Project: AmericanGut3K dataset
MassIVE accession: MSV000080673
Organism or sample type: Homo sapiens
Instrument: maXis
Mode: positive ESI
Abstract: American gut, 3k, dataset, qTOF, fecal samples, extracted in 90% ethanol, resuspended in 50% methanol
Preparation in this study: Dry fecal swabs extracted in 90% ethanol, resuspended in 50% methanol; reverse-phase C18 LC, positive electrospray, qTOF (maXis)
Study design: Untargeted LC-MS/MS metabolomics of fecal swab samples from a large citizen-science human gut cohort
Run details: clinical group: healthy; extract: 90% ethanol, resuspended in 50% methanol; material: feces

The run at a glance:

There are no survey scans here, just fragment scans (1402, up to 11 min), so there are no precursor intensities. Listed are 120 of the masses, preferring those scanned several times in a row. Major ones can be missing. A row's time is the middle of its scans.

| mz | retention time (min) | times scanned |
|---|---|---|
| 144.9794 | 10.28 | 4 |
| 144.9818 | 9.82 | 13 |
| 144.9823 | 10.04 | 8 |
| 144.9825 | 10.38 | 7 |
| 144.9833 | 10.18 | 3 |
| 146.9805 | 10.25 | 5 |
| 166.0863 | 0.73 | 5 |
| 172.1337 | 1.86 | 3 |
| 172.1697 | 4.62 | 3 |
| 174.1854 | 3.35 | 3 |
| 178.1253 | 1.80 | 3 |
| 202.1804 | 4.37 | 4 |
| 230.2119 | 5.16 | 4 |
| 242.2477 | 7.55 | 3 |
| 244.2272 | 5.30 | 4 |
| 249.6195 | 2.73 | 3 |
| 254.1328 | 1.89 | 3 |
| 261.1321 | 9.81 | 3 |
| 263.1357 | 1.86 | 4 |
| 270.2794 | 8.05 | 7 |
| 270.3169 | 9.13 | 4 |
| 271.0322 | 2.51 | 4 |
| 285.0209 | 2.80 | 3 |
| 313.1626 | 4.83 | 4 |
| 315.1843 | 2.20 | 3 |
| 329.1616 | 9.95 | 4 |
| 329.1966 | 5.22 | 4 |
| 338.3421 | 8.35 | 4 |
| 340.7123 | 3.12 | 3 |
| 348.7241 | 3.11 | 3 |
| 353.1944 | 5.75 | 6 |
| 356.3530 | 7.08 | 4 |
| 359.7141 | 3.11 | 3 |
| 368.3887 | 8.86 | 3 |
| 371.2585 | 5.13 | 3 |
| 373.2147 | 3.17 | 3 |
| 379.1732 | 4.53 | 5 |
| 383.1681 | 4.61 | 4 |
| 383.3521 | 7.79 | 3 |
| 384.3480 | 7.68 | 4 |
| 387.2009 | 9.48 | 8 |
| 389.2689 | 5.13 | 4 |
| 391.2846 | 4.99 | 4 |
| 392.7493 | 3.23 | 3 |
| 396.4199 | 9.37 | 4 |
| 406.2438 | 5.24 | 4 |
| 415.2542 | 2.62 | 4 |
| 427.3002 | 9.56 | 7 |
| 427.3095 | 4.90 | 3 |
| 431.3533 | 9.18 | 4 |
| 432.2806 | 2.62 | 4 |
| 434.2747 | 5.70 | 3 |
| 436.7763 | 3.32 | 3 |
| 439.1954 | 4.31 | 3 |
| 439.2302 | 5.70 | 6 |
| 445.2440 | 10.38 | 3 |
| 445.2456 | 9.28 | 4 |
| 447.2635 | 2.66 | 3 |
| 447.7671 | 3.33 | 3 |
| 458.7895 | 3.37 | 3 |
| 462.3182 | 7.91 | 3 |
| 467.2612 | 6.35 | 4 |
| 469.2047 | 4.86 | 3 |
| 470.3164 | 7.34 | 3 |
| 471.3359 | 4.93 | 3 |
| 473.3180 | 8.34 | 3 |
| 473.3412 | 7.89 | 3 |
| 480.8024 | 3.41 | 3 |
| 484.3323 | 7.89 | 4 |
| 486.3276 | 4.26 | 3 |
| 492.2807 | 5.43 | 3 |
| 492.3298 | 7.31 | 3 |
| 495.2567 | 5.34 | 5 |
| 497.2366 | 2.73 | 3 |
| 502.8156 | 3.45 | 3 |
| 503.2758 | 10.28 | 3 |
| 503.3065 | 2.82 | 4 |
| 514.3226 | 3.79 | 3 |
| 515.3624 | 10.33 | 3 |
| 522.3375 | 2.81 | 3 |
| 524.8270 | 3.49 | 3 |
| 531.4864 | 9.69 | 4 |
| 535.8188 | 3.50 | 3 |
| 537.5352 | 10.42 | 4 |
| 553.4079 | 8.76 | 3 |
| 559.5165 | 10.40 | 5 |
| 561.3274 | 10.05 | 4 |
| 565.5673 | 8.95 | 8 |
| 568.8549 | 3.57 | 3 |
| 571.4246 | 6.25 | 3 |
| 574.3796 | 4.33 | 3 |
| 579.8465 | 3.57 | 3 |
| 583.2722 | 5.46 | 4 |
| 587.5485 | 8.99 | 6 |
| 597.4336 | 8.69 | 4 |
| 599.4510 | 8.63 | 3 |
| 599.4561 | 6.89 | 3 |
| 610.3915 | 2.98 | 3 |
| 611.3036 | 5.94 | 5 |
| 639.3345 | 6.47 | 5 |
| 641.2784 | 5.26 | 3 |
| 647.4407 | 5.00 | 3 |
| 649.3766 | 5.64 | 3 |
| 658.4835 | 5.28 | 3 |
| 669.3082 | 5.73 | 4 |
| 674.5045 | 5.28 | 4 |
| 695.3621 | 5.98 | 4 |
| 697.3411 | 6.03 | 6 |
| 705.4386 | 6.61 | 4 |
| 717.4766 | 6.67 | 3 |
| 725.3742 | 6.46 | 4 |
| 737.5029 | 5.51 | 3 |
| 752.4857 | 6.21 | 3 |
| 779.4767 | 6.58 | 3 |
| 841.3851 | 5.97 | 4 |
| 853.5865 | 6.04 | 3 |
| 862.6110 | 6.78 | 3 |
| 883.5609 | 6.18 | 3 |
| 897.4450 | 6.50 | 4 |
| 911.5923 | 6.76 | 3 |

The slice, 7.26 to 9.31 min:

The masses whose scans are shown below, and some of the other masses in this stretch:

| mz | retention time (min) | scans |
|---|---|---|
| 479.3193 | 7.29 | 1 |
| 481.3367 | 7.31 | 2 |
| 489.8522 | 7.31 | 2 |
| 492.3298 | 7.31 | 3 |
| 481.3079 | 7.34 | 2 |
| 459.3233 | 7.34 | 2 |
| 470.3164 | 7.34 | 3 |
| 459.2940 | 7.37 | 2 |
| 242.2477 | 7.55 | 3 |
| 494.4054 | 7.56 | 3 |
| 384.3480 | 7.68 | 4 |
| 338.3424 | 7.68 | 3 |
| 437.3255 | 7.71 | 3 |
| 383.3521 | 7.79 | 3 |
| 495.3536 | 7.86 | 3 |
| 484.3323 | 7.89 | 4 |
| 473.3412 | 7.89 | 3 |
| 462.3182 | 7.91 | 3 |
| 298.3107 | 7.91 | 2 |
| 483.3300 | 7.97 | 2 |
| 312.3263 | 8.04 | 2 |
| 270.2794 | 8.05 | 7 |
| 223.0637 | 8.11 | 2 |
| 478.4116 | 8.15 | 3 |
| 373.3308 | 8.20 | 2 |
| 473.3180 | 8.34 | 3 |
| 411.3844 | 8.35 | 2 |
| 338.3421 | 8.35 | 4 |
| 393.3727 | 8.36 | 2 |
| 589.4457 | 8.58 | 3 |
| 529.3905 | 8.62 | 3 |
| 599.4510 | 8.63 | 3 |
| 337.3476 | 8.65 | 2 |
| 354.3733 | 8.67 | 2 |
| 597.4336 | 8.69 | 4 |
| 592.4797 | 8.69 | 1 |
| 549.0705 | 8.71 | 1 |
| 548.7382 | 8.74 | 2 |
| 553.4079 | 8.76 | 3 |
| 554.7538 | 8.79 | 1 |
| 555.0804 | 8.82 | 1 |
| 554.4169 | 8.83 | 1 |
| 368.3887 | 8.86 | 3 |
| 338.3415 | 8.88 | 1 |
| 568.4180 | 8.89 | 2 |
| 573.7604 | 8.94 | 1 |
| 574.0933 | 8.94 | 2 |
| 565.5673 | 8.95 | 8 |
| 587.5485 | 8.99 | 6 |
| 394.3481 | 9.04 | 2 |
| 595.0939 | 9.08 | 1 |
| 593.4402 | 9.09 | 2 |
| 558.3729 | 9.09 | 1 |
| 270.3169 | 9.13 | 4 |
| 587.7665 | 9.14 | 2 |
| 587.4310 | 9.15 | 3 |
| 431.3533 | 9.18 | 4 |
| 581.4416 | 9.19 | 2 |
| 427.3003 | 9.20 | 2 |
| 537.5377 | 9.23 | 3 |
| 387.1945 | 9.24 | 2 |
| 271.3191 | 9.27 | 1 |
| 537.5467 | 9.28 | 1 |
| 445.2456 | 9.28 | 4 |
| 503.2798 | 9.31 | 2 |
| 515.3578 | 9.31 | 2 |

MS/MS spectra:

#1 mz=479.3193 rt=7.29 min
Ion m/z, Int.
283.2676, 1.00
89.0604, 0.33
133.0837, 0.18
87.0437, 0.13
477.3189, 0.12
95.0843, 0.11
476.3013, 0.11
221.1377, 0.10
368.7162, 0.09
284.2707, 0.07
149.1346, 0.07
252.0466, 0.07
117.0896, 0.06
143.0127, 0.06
Low-mass fragments fit 89.0604 C4H9O2+, 87.0437 C4H7O2+. Often a marker: 89.0604 (polyethylene glycol unit); isomers are possible.

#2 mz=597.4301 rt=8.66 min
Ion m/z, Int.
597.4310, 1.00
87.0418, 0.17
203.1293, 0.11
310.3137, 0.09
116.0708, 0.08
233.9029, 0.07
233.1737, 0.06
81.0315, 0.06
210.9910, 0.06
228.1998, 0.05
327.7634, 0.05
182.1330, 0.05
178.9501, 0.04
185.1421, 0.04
Best ion formula, uncertain: C32H62NaO8+. Another ion of the same compound would help confirm this.

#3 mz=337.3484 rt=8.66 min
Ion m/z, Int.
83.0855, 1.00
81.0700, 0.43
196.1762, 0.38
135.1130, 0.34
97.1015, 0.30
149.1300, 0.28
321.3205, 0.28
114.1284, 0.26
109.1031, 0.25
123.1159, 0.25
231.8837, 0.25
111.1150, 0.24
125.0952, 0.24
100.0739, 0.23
Low-mass fragments fit 123.1159 C9H15+, 114.1284 C7H16N+, 97.1015 C7H13+, 83.0855 C6H11+, 81.0700 C6H9+.

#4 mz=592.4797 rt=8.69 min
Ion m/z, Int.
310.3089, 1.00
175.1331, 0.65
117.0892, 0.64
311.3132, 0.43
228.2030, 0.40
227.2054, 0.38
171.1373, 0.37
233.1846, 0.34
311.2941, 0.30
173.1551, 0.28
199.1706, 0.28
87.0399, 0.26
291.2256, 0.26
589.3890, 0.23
Best ion formula, uncertain: C32H66NO8+. A better scan would help confirm this. Some main peaks are unassigned, so the spectrum may be mixed.

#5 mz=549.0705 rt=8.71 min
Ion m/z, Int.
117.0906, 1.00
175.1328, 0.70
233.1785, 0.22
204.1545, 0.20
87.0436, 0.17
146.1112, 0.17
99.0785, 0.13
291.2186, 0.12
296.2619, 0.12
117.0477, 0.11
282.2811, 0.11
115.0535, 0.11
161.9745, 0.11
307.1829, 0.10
Low-mass fragments fit 115.0535 C9H7+, 87.0436 C4H7O2+.

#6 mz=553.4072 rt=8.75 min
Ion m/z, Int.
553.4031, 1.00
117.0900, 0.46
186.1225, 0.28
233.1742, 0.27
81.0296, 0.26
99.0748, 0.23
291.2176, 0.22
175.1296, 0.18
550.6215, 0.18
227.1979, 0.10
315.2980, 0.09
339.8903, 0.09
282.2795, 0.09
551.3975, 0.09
Best ion formula, uncertain: C30H58NaO7+. Another ion of the same compound would help confirm this.

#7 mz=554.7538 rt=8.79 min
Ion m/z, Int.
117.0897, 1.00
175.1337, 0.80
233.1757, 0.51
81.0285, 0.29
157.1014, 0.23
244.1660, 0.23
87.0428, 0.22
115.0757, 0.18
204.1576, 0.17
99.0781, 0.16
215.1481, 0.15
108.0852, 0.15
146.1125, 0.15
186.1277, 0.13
Low-mass fragments fit 157.1014 C12H13+, 115.0757 C6H11O2+.

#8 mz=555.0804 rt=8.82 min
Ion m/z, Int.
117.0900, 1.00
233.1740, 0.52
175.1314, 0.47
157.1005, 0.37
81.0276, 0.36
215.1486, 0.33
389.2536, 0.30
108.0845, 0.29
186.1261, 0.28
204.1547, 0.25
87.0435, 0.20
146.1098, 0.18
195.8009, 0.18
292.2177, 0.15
Low-mass fragments fit 157.1005 C12H13+, 87.0435 C4H7O2+.

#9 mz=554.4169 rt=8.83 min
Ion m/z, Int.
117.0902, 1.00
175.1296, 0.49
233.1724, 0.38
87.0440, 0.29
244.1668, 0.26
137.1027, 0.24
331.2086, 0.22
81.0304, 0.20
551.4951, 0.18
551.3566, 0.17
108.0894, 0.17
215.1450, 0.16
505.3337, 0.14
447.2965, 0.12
Low-mass fragments fit 87.0440 C4H7O2+.

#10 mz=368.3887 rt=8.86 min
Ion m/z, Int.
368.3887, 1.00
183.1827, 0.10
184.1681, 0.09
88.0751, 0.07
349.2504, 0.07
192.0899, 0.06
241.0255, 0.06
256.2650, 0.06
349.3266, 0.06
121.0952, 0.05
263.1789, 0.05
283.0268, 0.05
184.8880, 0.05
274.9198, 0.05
Best ion formula, uncertain: C24H50NO+. A better scan would help confirm this.

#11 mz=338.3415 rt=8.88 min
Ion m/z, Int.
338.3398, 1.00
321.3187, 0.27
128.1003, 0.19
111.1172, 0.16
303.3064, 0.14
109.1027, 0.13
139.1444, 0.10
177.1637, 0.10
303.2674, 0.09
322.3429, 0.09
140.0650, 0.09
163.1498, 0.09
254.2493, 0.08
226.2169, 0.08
The ion is C22H44NO+.

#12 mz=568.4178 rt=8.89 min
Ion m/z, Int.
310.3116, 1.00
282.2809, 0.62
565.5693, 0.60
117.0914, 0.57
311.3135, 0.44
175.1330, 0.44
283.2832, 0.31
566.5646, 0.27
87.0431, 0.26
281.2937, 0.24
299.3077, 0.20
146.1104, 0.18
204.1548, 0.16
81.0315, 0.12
Low-mass fragments fit 117.0914 C6H13O2+, 87.0431 C4H7O2+.

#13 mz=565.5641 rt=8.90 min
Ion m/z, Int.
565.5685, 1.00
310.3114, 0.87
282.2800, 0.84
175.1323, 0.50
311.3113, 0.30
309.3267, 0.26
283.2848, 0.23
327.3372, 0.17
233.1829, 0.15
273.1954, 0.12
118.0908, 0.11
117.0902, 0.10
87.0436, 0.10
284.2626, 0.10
Likely N-[2-(hexadecanoylamino)ethyl]octadecanamide, CCCCCCCCCCCCCCCCCC(=O)NCCNC(=O)CCCCCCCCCCCCCCC or a close isomer (C36H72N2O2, [M+H]+). Likely class: Fatty Acyls. A better scan would help confirm this.
Peak assignments: m/z 87.0436 C4H7O2+; m/z 117.0902 C6H13O2+; m/z 282.2800 C18H36NO+; m/z 309.3267 C20H41N2+; m/z 310.3114 C20H40NO+; m/z 327.3372 C20H43N2O+; m/z 565.5685 precursor

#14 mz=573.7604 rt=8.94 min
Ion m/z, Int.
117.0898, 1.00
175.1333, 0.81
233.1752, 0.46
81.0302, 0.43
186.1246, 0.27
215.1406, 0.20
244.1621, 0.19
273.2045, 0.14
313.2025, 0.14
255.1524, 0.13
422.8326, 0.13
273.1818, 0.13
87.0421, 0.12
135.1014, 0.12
Low-mass fragments fit 135.1014 C6H15O3+.

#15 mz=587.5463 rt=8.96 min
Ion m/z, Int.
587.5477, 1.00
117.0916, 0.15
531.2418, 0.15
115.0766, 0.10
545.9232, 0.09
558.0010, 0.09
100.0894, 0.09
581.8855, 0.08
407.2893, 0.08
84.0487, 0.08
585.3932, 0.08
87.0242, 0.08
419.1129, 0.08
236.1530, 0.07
Appears at about the same time as scan 13, and the two masses fit one molecule, C36H72N2O2, as [M+H]+ there and [M+Na]+ here. So this ion is probably C36H72N2NaO2+.

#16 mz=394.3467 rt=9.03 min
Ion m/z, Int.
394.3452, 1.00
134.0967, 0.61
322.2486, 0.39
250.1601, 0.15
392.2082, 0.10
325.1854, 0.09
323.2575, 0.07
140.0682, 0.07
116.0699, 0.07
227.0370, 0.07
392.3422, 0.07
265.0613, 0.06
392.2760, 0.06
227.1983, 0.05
The ion is C28H44N+. A better scan would help confirm this.

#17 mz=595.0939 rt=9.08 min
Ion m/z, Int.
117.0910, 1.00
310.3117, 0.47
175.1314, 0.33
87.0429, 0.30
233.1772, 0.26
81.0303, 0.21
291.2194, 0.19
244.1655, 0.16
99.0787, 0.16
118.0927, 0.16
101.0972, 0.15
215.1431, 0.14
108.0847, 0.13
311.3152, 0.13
Low-mass fragments fit 117.0910 C6H13O2+, 87.0429 C4H7O2+.

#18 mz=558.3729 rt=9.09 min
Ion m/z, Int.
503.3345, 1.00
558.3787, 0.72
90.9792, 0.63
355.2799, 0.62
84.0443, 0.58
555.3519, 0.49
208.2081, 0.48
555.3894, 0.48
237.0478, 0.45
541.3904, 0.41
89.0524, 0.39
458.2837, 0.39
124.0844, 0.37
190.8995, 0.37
Low-mass fragments fit 84.0443 C4H6NO+. Often a marker: 84.0443 (glutamate or glutamine fragment); isomers are possible.

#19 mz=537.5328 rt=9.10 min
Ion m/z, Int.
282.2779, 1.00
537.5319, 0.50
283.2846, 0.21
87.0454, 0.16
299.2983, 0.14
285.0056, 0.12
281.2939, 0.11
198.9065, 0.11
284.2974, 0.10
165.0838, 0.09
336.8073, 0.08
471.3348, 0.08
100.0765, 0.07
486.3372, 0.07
Best ion formula, uncertain: C34H69N2O2+. A better scan would help confirm this.
Chance of each structure for C34H68N2O2 [M+H]+: N-[2-(hexadecanoylamino)ethyl]hexadecanamide, CCCCCCCCCCCCCCCC(=O)NCCNC(=O)CCCCCCCCCCCCCCC, p=0.27; 2-hexyl-N-[2-(2-hexyldecanoylamino)ethyl]decanamide, CCCCCCCCC(CCCCCC)C(=O)NCCNC(=O)C(CCCCCC)CCCCCCCC, p=0.04; other, p=0.69
Peak assignments: m/z 100.0765 C5H10NO+; m/z 281.2939 C18H37N2+; m/z 282.2779 C18H36NO+; m/z 537.5319 precursor

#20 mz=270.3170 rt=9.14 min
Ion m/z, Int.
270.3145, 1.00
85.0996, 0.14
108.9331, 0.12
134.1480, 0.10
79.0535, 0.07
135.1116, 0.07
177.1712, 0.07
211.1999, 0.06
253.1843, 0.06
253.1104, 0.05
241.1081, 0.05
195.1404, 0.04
The ion is C18H40N+. A better scan would help confirm this.

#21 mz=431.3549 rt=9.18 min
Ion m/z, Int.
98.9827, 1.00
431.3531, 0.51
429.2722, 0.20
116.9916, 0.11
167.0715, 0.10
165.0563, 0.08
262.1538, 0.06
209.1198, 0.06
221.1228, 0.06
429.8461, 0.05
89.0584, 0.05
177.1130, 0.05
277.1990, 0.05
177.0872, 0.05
Best ion formula, uncertain: C28H47O3+. A better scan would help confirm this. Some main peaks are unassigned, so the spectrum may be mixed.

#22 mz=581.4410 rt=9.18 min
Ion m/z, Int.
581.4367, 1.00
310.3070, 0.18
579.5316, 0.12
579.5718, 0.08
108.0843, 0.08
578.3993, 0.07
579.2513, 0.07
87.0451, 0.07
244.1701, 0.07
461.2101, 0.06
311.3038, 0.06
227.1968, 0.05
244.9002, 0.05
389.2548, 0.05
Best ion formula, uncertain: C32H62NaO7+. A better scan would help confirm this.

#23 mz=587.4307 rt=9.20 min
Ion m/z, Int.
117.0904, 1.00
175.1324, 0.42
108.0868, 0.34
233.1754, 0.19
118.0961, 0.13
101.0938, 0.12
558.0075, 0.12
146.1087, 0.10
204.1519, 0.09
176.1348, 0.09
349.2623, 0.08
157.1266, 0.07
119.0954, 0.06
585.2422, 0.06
Best ion formula, uncertain: C36H59O6+. A better scan would help confirm this.
Peak assignments: m/z 117.0904 C6H13O2+; m/z 175.1324 C9H19O3+; m/z 233.1754 C12H25O4+

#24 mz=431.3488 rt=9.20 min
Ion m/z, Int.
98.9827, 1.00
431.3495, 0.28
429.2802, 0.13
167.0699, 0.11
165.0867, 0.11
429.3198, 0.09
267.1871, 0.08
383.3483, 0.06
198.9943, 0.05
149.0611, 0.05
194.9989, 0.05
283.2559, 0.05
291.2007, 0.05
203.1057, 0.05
Best ion formula, uncertain: C28H47O3+. A better scan would help confirm this. Some main peaks are unassigned, so the spectrum may be mixed.

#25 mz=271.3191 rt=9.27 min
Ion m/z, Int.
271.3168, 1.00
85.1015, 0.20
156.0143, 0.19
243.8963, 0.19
Best ion formula, uncertain: C18H40N+. The selected precursor is its M+1 isotope peak.

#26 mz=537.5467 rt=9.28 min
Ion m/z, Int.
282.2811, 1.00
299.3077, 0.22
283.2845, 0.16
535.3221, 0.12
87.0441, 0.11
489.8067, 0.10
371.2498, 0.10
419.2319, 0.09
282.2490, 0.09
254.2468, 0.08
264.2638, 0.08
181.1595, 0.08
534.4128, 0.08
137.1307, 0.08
Low-mass fragments fit 87.0441 C4H7O2+.

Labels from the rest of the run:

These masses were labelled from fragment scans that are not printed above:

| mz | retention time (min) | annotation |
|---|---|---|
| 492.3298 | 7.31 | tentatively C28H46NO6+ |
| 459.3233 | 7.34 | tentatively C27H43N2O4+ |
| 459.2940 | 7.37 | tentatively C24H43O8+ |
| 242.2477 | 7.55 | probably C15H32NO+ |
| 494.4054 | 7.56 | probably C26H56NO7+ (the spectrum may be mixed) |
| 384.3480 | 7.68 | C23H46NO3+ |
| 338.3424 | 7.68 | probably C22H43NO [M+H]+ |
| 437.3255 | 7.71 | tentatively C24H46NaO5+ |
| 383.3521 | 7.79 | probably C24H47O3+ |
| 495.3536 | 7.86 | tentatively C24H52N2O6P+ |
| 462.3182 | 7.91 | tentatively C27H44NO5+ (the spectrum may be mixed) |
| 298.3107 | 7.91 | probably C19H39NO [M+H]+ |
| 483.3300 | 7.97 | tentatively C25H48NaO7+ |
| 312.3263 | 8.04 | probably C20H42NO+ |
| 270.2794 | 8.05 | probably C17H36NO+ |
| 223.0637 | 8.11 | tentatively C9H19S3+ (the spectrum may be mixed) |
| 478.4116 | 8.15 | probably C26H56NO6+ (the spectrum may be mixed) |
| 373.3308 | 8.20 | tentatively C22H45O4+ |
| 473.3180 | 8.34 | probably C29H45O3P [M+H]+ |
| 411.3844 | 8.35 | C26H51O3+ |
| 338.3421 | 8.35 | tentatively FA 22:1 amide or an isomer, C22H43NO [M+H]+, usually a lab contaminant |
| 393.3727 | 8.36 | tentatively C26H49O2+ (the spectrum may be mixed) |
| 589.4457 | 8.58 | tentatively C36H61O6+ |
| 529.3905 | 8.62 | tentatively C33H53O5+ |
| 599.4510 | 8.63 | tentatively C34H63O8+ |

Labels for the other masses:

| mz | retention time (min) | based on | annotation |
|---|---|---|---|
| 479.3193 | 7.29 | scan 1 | unknown |
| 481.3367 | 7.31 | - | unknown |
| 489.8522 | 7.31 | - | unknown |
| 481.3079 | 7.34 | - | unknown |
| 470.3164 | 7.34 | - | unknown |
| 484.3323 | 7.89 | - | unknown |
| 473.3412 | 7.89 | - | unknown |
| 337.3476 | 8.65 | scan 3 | unknown |
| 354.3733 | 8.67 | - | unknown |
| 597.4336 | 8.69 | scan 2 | tentatively C32H62NaO8+ |
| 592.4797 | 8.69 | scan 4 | tentatively C32H66NO8+ (the spectrum may be mixed) |
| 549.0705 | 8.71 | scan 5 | unknown |
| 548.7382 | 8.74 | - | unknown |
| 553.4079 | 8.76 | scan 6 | tentatively C30H58NaO7+ |
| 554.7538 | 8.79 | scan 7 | unknown |
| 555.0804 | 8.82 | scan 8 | unknown |
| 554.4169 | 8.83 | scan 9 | unknown |
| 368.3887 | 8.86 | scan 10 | tentatively C24H50NO+ |
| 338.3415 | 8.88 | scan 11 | probably C22H44NO+ |
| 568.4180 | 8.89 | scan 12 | unknown |
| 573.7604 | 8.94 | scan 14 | unknown |
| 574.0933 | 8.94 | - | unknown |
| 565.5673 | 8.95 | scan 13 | likely N-[2-(hexadecanoylamino)ethyl]octadecanamide or an isomer, C36H72N2O2 [M+H]+, usually a lab contaminant |
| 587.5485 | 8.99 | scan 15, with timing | probably [M+Na]+ of the molecule that gives 565.5673 (likely N-[2-(hexadecanoylamino)ethyl]octadecanamide or an isomer), usually a lab contaminant |
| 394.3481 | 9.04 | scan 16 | probably C28H44N+ |
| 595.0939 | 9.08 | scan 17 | unknown |
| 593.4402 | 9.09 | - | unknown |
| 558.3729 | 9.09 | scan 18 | unknown |
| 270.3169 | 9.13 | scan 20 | probably C18H40N+ |
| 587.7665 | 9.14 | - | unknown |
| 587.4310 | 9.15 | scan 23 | tentatively C36H59O6+ |
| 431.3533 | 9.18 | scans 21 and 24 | tentatively C28H47O3+ (the spectrum may be mixed) |
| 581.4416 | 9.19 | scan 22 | tentatively C32H62NaO7+ |
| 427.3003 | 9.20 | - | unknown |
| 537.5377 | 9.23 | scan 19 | tentatively C34H69N2O2+ |
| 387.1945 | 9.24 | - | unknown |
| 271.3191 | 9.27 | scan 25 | perhaps an isotope peak of C18H40N+ |
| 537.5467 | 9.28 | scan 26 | unknown |
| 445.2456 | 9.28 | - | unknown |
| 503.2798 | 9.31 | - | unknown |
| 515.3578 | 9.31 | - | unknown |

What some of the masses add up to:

- At 8.95 min, 2 masses probably come from one molecule, likely N-[2-(hexadecanoylamino)ethyl]octadecanamide or an isomer (C36H72N2O2), usually a lab contaminant: 565.5673 [M+H]+ and 587.5485 [M+Na]+.